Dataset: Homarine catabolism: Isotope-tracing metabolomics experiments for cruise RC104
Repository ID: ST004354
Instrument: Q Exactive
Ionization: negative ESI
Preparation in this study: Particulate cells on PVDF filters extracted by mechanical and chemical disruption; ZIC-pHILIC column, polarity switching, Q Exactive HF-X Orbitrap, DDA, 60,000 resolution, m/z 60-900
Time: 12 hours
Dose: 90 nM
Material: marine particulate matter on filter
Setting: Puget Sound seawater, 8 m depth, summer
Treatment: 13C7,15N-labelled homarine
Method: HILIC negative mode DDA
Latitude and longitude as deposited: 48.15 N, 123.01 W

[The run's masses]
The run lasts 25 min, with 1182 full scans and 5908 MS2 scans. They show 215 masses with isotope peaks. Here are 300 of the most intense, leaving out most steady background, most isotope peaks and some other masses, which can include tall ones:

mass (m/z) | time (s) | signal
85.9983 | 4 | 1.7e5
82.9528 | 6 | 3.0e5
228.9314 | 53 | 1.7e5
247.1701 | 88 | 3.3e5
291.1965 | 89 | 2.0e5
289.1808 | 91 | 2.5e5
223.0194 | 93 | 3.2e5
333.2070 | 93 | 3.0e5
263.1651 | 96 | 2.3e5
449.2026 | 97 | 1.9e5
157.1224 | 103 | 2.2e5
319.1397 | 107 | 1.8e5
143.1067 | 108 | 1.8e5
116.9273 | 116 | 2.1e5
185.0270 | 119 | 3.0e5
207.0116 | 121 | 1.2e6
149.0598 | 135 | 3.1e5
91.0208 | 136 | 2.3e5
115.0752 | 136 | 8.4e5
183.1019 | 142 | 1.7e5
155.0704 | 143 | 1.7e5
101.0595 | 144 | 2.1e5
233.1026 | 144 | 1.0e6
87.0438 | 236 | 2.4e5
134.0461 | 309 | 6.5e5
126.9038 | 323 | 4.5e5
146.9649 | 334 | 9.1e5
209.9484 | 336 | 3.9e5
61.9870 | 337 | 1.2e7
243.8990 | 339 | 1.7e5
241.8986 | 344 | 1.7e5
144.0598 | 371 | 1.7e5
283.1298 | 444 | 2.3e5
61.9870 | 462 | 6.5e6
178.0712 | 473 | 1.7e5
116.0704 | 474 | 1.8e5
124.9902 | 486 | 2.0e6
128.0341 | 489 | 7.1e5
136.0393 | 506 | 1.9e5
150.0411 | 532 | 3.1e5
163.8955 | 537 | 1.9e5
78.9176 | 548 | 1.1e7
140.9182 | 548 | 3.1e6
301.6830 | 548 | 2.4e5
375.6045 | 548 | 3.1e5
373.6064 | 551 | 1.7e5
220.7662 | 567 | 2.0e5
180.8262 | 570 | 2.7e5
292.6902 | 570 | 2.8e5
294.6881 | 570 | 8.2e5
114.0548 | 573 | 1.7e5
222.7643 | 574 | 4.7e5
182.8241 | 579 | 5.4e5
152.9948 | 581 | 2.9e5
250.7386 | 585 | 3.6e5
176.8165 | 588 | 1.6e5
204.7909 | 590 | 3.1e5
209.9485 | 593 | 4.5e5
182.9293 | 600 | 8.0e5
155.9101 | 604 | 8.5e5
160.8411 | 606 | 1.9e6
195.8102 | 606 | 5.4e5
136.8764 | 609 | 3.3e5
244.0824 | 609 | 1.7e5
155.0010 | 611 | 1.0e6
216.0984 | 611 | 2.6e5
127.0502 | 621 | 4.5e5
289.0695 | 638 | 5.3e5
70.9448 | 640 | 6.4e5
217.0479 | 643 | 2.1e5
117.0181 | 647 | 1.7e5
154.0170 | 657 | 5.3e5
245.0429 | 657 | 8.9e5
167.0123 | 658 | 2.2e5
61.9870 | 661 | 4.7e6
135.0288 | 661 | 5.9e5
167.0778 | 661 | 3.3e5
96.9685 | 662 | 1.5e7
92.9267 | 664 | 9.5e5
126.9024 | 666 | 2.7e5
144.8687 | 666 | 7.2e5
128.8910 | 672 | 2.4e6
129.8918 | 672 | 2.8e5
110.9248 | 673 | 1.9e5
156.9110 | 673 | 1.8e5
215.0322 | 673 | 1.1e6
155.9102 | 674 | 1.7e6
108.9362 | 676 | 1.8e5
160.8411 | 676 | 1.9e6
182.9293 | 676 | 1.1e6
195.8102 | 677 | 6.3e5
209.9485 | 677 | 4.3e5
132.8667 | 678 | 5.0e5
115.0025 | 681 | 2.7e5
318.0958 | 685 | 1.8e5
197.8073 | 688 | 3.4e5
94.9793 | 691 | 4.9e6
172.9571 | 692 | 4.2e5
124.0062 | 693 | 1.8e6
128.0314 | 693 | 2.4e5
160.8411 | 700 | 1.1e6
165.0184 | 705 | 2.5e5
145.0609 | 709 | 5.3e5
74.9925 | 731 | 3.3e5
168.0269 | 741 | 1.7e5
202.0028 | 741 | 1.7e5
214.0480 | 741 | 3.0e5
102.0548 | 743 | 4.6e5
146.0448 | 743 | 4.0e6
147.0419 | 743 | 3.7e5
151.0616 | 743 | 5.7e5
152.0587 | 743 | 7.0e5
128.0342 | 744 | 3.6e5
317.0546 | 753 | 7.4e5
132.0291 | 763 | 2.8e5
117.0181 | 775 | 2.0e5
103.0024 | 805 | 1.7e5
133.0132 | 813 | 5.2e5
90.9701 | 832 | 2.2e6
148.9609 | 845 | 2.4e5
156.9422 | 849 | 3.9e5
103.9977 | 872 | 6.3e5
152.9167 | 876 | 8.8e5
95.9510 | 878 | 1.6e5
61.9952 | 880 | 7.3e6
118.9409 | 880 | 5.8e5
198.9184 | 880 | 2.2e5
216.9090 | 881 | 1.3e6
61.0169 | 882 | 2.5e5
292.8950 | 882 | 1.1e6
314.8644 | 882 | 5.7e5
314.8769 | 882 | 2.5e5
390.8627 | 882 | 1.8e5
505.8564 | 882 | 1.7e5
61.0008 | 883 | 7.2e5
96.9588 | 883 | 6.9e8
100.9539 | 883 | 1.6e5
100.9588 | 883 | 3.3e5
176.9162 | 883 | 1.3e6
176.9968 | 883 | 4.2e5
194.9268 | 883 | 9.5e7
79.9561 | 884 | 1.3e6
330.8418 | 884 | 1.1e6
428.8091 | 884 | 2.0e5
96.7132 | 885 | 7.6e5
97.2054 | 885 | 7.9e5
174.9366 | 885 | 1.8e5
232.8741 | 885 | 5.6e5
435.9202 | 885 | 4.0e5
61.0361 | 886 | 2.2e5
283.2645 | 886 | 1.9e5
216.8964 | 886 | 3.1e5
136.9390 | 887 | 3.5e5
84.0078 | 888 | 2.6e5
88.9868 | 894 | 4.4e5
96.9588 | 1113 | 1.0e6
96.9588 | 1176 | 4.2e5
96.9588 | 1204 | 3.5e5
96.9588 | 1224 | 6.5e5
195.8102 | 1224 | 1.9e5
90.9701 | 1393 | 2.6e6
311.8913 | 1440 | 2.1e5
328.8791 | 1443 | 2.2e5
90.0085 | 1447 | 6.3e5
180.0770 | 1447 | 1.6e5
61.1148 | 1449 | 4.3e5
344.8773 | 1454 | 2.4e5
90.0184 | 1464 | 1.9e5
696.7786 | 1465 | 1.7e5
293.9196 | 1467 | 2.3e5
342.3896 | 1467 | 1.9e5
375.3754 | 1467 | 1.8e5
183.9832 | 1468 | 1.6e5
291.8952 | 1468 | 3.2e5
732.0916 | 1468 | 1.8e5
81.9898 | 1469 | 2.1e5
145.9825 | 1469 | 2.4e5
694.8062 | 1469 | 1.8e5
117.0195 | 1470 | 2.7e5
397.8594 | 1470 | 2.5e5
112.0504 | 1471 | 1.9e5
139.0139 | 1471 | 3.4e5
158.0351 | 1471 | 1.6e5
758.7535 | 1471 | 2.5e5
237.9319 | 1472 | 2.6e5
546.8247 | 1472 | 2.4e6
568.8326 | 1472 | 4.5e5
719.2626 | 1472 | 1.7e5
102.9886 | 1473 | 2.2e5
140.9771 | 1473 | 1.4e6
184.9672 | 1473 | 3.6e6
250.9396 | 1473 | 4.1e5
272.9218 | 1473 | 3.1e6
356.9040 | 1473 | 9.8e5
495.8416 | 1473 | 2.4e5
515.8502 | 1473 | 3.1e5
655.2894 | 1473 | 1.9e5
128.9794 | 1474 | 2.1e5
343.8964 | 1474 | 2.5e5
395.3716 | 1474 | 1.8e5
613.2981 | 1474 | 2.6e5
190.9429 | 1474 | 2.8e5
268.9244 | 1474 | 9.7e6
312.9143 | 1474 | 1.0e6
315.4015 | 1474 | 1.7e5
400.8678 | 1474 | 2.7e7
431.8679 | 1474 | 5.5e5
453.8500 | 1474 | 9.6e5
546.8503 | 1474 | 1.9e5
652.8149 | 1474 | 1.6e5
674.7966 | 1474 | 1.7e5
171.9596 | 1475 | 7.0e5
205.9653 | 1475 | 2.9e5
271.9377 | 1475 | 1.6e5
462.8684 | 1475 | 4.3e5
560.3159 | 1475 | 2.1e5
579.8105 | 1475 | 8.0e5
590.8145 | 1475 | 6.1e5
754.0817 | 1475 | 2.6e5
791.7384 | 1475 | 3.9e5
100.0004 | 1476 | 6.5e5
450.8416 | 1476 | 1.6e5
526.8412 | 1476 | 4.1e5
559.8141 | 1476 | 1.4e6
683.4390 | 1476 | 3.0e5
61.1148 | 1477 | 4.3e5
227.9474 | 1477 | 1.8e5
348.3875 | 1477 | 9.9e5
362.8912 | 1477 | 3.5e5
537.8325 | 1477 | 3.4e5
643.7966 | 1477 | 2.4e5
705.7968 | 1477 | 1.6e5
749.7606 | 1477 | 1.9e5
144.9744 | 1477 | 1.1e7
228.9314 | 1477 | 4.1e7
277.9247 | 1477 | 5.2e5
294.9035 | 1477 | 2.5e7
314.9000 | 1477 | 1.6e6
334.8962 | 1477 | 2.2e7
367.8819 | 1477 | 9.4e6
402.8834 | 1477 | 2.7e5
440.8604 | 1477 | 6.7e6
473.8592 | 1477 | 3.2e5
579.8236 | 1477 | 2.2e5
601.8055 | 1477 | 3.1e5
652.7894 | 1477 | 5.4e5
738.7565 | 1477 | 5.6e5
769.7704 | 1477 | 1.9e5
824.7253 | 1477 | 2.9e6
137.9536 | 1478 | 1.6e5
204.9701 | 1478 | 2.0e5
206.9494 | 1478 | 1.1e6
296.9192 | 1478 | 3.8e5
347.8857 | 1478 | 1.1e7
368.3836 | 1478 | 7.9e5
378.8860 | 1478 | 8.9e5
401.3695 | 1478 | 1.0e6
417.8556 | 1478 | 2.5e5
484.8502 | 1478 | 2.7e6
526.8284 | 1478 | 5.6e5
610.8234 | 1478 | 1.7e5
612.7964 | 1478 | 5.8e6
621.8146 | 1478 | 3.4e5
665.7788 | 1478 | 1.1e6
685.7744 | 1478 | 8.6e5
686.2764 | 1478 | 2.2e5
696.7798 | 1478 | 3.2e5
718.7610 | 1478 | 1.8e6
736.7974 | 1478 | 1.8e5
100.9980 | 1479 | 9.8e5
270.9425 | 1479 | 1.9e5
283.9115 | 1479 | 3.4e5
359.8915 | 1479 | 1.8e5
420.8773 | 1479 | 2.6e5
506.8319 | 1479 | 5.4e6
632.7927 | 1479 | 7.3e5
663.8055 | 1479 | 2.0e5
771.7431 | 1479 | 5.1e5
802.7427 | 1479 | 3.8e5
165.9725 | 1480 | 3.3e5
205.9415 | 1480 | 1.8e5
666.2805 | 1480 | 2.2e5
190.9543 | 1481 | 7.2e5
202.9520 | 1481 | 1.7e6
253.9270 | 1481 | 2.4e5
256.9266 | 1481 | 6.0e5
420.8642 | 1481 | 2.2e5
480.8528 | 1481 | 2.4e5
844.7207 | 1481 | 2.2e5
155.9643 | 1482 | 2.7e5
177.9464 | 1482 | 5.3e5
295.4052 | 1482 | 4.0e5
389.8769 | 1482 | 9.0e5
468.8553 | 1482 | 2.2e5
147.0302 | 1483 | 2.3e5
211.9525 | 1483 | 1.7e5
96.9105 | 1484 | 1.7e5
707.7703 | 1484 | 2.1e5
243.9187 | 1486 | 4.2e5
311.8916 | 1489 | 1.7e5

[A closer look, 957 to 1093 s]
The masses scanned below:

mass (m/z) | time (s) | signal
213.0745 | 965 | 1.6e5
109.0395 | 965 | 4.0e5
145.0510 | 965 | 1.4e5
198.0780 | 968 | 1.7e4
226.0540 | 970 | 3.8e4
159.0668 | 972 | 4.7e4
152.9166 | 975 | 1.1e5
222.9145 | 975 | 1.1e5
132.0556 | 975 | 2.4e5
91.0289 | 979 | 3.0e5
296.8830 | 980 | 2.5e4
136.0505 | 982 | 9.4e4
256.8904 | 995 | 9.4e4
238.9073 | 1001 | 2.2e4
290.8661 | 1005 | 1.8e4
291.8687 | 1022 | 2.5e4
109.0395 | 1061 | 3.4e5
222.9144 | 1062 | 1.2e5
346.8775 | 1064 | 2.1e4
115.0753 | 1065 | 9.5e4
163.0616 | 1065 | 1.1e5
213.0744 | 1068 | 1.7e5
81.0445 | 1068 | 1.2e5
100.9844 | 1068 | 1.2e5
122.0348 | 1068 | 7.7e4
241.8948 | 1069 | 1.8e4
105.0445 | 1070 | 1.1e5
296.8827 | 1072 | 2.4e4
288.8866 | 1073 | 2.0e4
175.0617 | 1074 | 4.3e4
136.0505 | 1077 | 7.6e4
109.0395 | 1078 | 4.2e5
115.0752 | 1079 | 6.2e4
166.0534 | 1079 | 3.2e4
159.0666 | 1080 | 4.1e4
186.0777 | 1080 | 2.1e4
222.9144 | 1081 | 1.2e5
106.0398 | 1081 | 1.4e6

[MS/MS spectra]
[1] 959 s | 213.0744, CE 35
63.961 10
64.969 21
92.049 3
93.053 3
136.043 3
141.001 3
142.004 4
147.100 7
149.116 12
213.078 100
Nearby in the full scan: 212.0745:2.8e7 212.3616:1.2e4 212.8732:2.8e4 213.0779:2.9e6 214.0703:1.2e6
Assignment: Low-mass fragments fit 92.049 C6H6N-. The spectrum may be mixed.

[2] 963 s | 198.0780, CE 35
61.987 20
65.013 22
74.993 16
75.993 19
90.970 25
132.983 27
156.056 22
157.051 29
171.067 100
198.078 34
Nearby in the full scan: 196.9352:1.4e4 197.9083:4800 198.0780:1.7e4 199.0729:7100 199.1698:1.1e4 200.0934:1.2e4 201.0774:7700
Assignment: Ion formula probably C10H8N5-. A better scan would help confirm this. (p = 0.81).
Peak assignments: 65.013 C3HN2-; 156.056 C9H6N3- (CH2N2 lost); 157.051 C8H5N4- (C2H3N lost); 171.067 C9H7N4- (HCN lost); 198.078 C10H8N5- (precursor)

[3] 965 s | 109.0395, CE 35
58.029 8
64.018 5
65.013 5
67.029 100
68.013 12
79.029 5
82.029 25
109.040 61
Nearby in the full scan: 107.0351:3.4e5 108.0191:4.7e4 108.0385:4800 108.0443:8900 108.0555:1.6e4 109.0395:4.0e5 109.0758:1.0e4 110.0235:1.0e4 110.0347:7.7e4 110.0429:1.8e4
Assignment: Mass differences fit HCN to 82.029, C2H2O to 67.029. Low-mass fragments fit 82.029 C4H4NO-, 79.029 C4H3N2-, 68.013 C3H2NO-, 67.029 C3H3N2-.

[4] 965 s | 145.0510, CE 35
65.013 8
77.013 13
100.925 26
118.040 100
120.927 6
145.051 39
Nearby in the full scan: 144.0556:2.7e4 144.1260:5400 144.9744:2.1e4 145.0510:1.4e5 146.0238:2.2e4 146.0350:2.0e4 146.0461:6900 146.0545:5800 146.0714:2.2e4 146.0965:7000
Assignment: C7H5N4-; most likely C7H6N4 as [M-H]-. No structure assigned. (p = 0.78).
Peak assignments: 65.013 C3HN2- (C4H4N2 lost); 77.013 C4HN2- (C3H4N2 lost); 118.040 C6H4N3- (HCN lost); 145.051 C7H5N4- (precursor)

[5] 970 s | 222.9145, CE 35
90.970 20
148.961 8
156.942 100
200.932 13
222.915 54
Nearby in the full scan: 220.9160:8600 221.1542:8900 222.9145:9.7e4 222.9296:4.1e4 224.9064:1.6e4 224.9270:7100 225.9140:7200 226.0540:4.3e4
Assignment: Likely inorganic or metal-containing ion. (p = 0.80)

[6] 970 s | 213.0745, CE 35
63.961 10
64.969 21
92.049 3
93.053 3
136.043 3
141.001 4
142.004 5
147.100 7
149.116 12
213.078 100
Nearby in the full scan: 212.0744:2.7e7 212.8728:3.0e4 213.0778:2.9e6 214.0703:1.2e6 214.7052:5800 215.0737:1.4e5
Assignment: Low-mass fragments fit 92.049 C6H6N-. The spectrum may be mixed.

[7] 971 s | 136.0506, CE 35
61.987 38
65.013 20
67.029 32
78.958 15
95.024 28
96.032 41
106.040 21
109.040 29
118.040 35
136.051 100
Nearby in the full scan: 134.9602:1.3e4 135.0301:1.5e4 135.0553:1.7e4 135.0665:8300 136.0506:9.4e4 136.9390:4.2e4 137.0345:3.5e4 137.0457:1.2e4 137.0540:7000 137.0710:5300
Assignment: Ion formula probably C6H6N3O-. (p = 0.64).
Peak assignments: 65.013 C3HN2- (C3H5NO lost); 67.029 C3H3N2- (C3H3NO lost); 95.024 C4H3N2O- (C2H3N lost); 96.032 C4H4N2O-•; 106.040 C5H4N3- (CH2O lost); 109.040 C5H5N2O- (HCN lost); 118.040 C6H4N3- (H2O lost); 136.051 C6H6N3O- (precursor)

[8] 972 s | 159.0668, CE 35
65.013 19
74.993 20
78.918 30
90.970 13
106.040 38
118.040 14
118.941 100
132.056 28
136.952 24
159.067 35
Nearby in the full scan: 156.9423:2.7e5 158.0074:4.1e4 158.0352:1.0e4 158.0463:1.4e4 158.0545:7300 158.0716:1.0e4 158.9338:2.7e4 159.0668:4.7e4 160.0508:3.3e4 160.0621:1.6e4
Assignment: Ion formula probably C8H7N4-. This spectrum alone may not be enough to confirm it. Much of the strong signal is not assigned to this ion.

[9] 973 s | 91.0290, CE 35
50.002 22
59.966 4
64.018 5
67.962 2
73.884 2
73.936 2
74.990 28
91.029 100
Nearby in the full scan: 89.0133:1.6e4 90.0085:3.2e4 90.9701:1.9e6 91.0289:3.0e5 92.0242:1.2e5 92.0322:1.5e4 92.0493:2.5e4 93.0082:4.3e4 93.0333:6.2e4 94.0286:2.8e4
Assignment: Low-mass fragments fit 64.018 C4H2N-. The spectrum may be mixed.

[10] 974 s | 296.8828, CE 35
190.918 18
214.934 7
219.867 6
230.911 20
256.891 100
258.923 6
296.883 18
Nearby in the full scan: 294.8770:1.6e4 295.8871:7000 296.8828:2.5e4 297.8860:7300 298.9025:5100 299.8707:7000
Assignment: Likely inorganic or metal-containing ion. (p = 0.80)

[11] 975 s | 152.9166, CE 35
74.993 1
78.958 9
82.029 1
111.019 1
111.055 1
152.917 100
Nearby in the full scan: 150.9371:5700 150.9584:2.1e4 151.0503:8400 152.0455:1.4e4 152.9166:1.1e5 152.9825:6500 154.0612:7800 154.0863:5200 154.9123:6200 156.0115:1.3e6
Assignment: No confident match or formula.

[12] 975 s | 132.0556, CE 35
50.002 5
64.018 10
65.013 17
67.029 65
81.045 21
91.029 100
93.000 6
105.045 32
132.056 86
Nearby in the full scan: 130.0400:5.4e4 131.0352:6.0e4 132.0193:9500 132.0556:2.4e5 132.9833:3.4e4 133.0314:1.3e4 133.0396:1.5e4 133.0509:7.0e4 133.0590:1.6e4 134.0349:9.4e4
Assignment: Mass differences fit HCN to 105.045. Low-mass fragments fit 105.045 C6H5N2-, 91.029 C5H3N2-, 64.018 C4H2N-.

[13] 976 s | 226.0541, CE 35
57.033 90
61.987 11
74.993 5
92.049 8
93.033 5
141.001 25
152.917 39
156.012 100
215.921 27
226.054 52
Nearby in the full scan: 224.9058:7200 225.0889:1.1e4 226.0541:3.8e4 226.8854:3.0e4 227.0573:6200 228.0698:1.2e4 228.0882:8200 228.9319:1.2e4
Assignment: Low-mass fragments fit 92.049 C6H6N-, 57.033 C3H5O-.

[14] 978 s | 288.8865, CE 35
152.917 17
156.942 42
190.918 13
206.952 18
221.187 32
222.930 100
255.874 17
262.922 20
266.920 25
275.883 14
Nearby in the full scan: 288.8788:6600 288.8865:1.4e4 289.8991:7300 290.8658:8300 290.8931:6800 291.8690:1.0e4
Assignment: Likely inorganic or metal-containing ion. (p = 0.80)

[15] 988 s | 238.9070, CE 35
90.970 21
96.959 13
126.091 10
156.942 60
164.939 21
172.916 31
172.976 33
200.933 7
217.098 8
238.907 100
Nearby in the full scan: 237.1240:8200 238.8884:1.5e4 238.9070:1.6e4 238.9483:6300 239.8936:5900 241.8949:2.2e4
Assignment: Likely inorganic or metal-containing ion. (p = 0.65) The spectrum may be mixed.

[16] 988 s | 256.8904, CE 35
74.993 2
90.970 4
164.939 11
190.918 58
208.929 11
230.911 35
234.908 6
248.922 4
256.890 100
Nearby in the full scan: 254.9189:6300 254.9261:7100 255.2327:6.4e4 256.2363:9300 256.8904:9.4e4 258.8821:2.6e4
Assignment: Likely inorganic or metal-containing ion. (p = 0.80)

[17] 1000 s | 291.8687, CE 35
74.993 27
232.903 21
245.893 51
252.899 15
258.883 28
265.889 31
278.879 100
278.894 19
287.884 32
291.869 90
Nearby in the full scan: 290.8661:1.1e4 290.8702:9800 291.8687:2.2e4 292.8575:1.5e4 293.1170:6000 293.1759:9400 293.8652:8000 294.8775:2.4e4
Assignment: Likely inorganic or metal-containing ion. (p = 0.65)

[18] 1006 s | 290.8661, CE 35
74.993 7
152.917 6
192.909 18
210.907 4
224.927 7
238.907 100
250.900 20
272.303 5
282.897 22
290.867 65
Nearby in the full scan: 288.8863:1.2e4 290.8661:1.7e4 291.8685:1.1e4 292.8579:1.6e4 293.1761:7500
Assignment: Likely inorganic or metal-containing ion. (p = 0.80)

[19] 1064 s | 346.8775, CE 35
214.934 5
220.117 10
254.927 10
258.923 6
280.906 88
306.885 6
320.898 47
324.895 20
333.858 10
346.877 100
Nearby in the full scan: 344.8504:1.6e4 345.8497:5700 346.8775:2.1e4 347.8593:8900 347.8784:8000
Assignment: Likely inorganic or metal-containing ion. (p = 0.80)

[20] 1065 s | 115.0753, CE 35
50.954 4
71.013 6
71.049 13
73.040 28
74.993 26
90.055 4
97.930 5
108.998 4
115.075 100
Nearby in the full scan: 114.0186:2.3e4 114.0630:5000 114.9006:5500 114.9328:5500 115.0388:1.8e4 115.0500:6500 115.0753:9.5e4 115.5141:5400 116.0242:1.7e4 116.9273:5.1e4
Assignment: Low-mass fragments fit 73.040 C2H5N2O-, 71.013 C3H3O2-.

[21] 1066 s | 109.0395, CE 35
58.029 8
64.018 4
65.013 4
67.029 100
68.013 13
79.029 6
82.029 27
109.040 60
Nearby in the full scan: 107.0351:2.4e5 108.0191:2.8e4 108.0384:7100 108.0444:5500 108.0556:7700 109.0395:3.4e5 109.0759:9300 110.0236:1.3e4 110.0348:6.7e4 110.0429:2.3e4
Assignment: Mass differences fit HCN to 82.029, C2H2O to 67.029. Low-mass fragments fit 82.029 C4H4NO-, 79.029 C4H3N2-, 68.013 C3H2NO-, 67.029 C3H3N2-.

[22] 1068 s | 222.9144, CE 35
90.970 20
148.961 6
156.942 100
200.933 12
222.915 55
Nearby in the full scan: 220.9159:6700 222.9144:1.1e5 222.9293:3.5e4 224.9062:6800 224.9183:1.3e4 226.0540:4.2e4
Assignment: Likely inorganic or metal-containing ion. (p = 0.80)

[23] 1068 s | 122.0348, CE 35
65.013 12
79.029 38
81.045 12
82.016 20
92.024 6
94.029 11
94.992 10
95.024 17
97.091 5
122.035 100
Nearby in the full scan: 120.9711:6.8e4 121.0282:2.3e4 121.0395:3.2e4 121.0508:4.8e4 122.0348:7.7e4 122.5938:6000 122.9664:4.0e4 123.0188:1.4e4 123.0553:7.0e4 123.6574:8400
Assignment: Mass differences fit HCN to 95.024, CH2O to 92.024, HNCO to 79.029. Low-mass fragments fit 95.024 C4H3N2O-, 92.024 C4H2N3-, 79.029 C4H3N2-.

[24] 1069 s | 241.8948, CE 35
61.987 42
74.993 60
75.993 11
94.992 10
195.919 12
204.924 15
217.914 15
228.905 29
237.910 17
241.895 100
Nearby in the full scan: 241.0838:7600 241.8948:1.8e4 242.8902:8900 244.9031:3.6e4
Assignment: Likely inorganic or metal-containing ion. (p = 0.80)

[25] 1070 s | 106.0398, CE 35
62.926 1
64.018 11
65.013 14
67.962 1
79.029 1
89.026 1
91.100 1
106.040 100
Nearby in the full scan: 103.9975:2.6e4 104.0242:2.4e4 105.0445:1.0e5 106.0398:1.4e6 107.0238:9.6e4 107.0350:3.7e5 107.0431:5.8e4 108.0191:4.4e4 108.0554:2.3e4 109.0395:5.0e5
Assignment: Low-mass fragments fit 79.029 C4H3N2-, 64.018 C4H2N-.

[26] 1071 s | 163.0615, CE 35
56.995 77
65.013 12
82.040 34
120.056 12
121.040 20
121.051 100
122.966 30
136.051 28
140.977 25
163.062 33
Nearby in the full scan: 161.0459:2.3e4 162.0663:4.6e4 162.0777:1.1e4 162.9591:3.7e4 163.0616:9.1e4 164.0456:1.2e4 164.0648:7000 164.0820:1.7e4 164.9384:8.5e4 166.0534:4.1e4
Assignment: Ion formula probably C7H7N4O-. This ion alone may not settle the call. (p = 0.82).
Peak assignments: 65.013 C3HN2- (C4H6N2O lost); 82.040 C3H4N3- (C4H3NO lost); 120.056 C6H6N3- (HNCO lost); 121.040 C6H5N2O- (CH2N2 lost); 121.051 C5H5N4- (C2H2O lost); 136.051 C6H6N3O- (HCN lost); 163.062 C7H7N4O- (precursor)

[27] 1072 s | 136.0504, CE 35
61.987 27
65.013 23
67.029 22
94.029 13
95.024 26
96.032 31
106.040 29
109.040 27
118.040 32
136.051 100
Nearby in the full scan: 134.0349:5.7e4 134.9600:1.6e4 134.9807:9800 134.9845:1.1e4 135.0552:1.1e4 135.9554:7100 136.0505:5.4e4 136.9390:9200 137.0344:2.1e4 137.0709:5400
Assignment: Composition C6H6N3O-; not identified further. (p = 0.91).
Peak assignments: 65.013 C3HN2- (C3H5NO lost); 67.029 C3H3N2- (C3H3NO lost); 94.029 C5H4NO- (CH2N2 lost); 95.024 C4H3N2O- (C2H3N lost); 96.032 C4H4N2O-•; 106.040 C5H4N3- (CH2O lost); 109.040 C5H5N2O- (HCN lost); 118.040 C6H4N3- (H2O lost); 136.051 C6H6N3O- (precursor)

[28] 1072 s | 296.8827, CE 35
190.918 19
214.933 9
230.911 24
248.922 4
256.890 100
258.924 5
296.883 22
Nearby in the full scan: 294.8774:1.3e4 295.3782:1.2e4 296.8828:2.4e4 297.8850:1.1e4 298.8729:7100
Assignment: Likely inorganic or metal-containing ion. (p = 0.80)

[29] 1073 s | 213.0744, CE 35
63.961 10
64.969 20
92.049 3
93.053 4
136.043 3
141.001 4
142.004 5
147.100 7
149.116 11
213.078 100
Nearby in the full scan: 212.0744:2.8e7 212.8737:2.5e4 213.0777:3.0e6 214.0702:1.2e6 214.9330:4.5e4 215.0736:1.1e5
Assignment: Low-mass fragments fit 92.049 C6H6N-. The spectrum may be mixed.

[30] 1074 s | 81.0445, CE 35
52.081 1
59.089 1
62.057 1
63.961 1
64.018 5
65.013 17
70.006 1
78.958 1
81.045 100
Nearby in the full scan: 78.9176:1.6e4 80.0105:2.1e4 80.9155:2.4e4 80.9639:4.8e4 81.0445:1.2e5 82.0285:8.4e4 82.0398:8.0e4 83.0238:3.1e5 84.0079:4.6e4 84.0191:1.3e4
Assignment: Mass differences fit NH3 to 64.018. Low-mass fragments fit 64.018 C4H2N-.

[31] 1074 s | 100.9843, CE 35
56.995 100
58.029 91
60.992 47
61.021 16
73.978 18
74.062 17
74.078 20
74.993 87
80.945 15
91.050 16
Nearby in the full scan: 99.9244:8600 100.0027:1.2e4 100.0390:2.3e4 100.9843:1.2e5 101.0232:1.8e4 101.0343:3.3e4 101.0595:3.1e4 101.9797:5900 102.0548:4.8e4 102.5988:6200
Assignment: Mass differences fit CO2 to 56.995.

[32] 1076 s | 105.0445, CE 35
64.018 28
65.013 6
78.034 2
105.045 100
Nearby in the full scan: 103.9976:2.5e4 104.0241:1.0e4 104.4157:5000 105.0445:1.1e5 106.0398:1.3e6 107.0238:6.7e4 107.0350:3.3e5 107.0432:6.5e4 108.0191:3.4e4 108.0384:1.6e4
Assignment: Low-mass fragments fit 78.034 C5H4N-, 64.018 C4H2N-.

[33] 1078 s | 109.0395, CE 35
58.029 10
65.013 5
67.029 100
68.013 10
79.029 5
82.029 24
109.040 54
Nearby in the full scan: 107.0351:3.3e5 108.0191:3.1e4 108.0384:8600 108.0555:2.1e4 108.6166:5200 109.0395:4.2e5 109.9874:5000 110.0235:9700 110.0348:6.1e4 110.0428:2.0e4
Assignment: Mass differences fit HCN to 82.029, C2H2O to 67.029. Low-mass fragments fit 82.029 C4H4NO-, 79.029 C4H3N2-, 68.013 C3H2NO-, 67.029 C3H3N2-.

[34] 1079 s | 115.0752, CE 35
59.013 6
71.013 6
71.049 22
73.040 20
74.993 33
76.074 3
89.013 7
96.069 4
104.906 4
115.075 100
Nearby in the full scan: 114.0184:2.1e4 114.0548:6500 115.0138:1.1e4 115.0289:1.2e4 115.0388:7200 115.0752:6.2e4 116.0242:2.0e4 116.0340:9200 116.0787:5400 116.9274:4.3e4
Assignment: Mass differences fit C4H8 to 59.013. Low-mass fragments fit 73.040 C2H5N2O-, 71.013 C3H3O2-, 59.013 C2H3O2-.

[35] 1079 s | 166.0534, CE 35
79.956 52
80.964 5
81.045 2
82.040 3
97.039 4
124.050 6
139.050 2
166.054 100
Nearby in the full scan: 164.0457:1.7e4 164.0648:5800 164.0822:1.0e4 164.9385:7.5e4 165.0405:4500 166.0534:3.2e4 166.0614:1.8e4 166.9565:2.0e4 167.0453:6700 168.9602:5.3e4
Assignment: Formula candidates: C5H12NO3S-, score 0.38.

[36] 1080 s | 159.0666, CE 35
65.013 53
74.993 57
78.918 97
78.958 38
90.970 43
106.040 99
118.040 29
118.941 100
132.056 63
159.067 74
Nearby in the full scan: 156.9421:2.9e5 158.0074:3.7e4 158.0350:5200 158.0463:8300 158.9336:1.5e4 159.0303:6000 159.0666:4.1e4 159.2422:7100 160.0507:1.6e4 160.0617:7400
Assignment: Ion formula probably C8H7N4-. This spectrum alone may not be enough to confirm it.

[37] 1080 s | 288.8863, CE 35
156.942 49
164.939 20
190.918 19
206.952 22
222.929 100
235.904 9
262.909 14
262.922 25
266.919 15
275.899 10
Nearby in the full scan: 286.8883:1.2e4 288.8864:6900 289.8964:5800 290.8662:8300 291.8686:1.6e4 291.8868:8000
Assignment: Likely inorganic or metal-containing ion. (p = 0.80)

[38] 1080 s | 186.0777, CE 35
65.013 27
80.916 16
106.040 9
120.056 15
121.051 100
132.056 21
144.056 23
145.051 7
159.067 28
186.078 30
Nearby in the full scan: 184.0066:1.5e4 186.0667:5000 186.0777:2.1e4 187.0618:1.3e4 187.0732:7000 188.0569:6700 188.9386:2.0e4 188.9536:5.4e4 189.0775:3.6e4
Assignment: C9H8N5-; most likely C9H9N5 as [M-H]-. No structure assigned. A better scan would help confirm this. (p = 0.88).
Peak assignments: 65.013 C3HN2-; 106.040 C5H4N3- (C4H4N2 lost); 120.056 C6H6N3- (C3H2N2 lost); 121.051 C5H5N4- (C4H3N lost); 132.056 C7H6N3- (C2H2N2 lost); 144.056 C8H6N3- (CH2N2 lost); 145.051 C7H5N4- (C2H3N lost); 159.067 C8H7N4- (HCN lost); 186.078 C9H8N5- (precursor)

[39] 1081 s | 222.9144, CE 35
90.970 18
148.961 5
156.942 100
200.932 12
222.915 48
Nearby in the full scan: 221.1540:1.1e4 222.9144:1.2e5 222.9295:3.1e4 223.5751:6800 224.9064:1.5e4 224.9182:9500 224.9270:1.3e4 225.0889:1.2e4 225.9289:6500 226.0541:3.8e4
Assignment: Likely inorganic or metal-containing ion. (p = 0.80)

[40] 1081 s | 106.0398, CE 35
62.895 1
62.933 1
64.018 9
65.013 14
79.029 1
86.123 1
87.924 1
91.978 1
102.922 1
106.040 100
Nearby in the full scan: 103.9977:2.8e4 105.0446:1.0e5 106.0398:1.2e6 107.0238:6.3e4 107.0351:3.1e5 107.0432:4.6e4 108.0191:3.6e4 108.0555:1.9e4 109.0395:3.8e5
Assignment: Low-mass fragments fit 79.029 C4H3N2-, 64.018 C4H2N-.

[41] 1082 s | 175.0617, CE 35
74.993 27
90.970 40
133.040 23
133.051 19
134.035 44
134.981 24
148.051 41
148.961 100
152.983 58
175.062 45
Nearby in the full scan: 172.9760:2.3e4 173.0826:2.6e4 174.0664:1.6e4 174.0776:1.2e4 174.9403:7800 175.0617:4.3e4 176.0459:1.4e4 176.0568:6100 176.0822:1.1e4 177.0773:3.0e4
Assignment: Ion formula probably C8H7N4O-.

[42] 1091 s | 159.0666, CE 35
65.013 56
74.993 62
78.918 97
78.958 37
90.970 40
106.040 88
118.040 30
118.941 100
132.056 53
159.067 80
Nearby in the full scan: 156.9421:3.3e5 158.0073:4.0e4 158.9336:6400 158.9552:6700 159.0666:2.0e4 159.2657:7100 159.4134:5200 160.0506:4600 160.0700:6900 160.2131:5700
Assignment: Low-mass fragments fit 118.040 C6H4N3-, 106.040 C5H4N3-. The spectrum may be mixed.

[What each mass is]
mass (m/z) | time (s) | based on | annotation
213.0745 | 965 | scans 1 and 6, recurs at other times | unknown (perhaps background, or a peak's tail)
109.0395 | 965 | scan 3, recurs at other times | unknown (perhaps background, or a peak's tail)
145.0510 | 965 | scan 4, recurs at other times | probably C7H6N4 [M-H]- (perhaps background, or a peak's tail)
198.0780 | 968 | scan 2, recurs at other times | tentatively C10H8N5- (perhaps background, or a peak's tail)
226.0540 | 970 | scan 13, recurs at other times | unknown (perhaps background, or a peak's tail)
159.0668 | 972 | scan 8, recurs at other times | tentatively C8H7N4- (the spectrum may be mixed) (perhaps background, or a peak's tail)
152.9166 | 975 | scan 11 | unknown
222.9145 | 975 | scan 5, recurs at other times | probably an inorganic or metal-containing ion (perhaps background, or a peak's tail)
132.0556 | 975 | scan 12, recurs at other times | unknown (perhaps background, or a peak's tail)
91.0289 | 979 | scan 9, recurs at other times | unknown (perhaps background, or a peak's tail)
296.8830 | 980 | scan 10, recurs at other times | probably an inorganic or metal-containing ion (perhaps background, or a peak's tail)
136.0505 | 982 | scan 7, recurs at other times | tentatively C6H6N3O- (perhaps background, or a peak's tail)
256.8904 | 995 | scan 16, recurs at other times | probably an inorganic or metal-containing ion (perhaps background, or a peak's tail)
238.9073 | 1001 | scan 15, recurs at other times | probably an inorganic or metal-containing ion (perhaps background, or a peak's tail)
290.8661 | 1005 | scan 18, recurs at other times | probably an inorganic or metal-containing ion (perhaps background, or a peak's tail)
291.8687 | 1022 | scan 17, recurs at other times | probably an inorganic or metal-containing ion (perhaps background, or a peak's tail)
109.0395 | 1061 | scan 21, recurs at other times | unknown (perhaps background, or a peak's tail)
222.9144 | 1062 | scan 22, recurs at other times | probably an inorganic or metal-containing ion (perhaps background, or a peak's tail)
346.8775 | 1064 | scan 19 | probably an inorganic or metal-containing ion
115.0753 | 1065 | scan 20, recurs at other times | unknown (perhaps background, or a peak's tail)
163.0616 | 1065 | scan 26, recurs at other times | tentatively C7H7N4O- (perhaps background, or a peak's tail)
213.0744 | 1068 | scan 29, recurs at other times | unknown (perhaps background, or a peak's tail)
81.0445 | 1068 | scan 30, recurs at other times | unknown (perhaps background, or a peak's tail)
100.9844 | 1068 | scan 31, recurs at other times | unknown (perhaps background, or a peak's tail)
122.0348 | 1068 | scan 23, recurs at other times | unknown (perhaps background, or a peak's tail)
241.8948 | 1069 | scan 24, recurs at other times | probably an inorganic or metal-containing ion (perhaps background, or a peak's tail)
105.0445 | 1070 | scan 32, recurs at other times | unknown (perhaps background, or a peak's tail)
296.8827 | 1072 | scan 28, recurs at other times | probably an inorganic or metal-containing ion (perhaps background, or a peak's tail)
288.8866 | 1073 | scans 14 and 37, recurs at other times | probably an inorganic or metal-containing ion (perhaps background, or a peak's tail)
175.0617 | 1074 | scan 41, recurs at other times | tentatively C8H7N4O- (perhaps background, or a peak's tail)
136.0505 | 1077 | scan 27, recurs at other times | C6H6N3O- (perhaps background, or a peak's tail)
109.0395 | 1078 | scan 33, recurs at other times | unknown (perhaps background, or a peak's tail)
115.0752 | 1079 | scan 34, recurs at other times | unknown (perhaps background, or a peak's tail)
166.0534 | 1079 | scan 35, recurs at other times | unknown (perhaps background, or a peak's tail)
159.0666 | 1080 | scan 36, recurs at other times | tentatively C8H7N4- (perhaps background, or a peak's tail)
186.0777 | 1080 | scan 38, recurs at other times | probably C9H9N5 [M-H]- (perhaps background, or a peak's tail)
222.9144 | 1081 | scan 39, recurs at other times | probably an inorganic or metal-containing ion (perhaps background, or a peak's tail)
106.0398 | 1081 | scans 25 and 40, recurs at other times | unknown (perhaps background, or a peak's tail)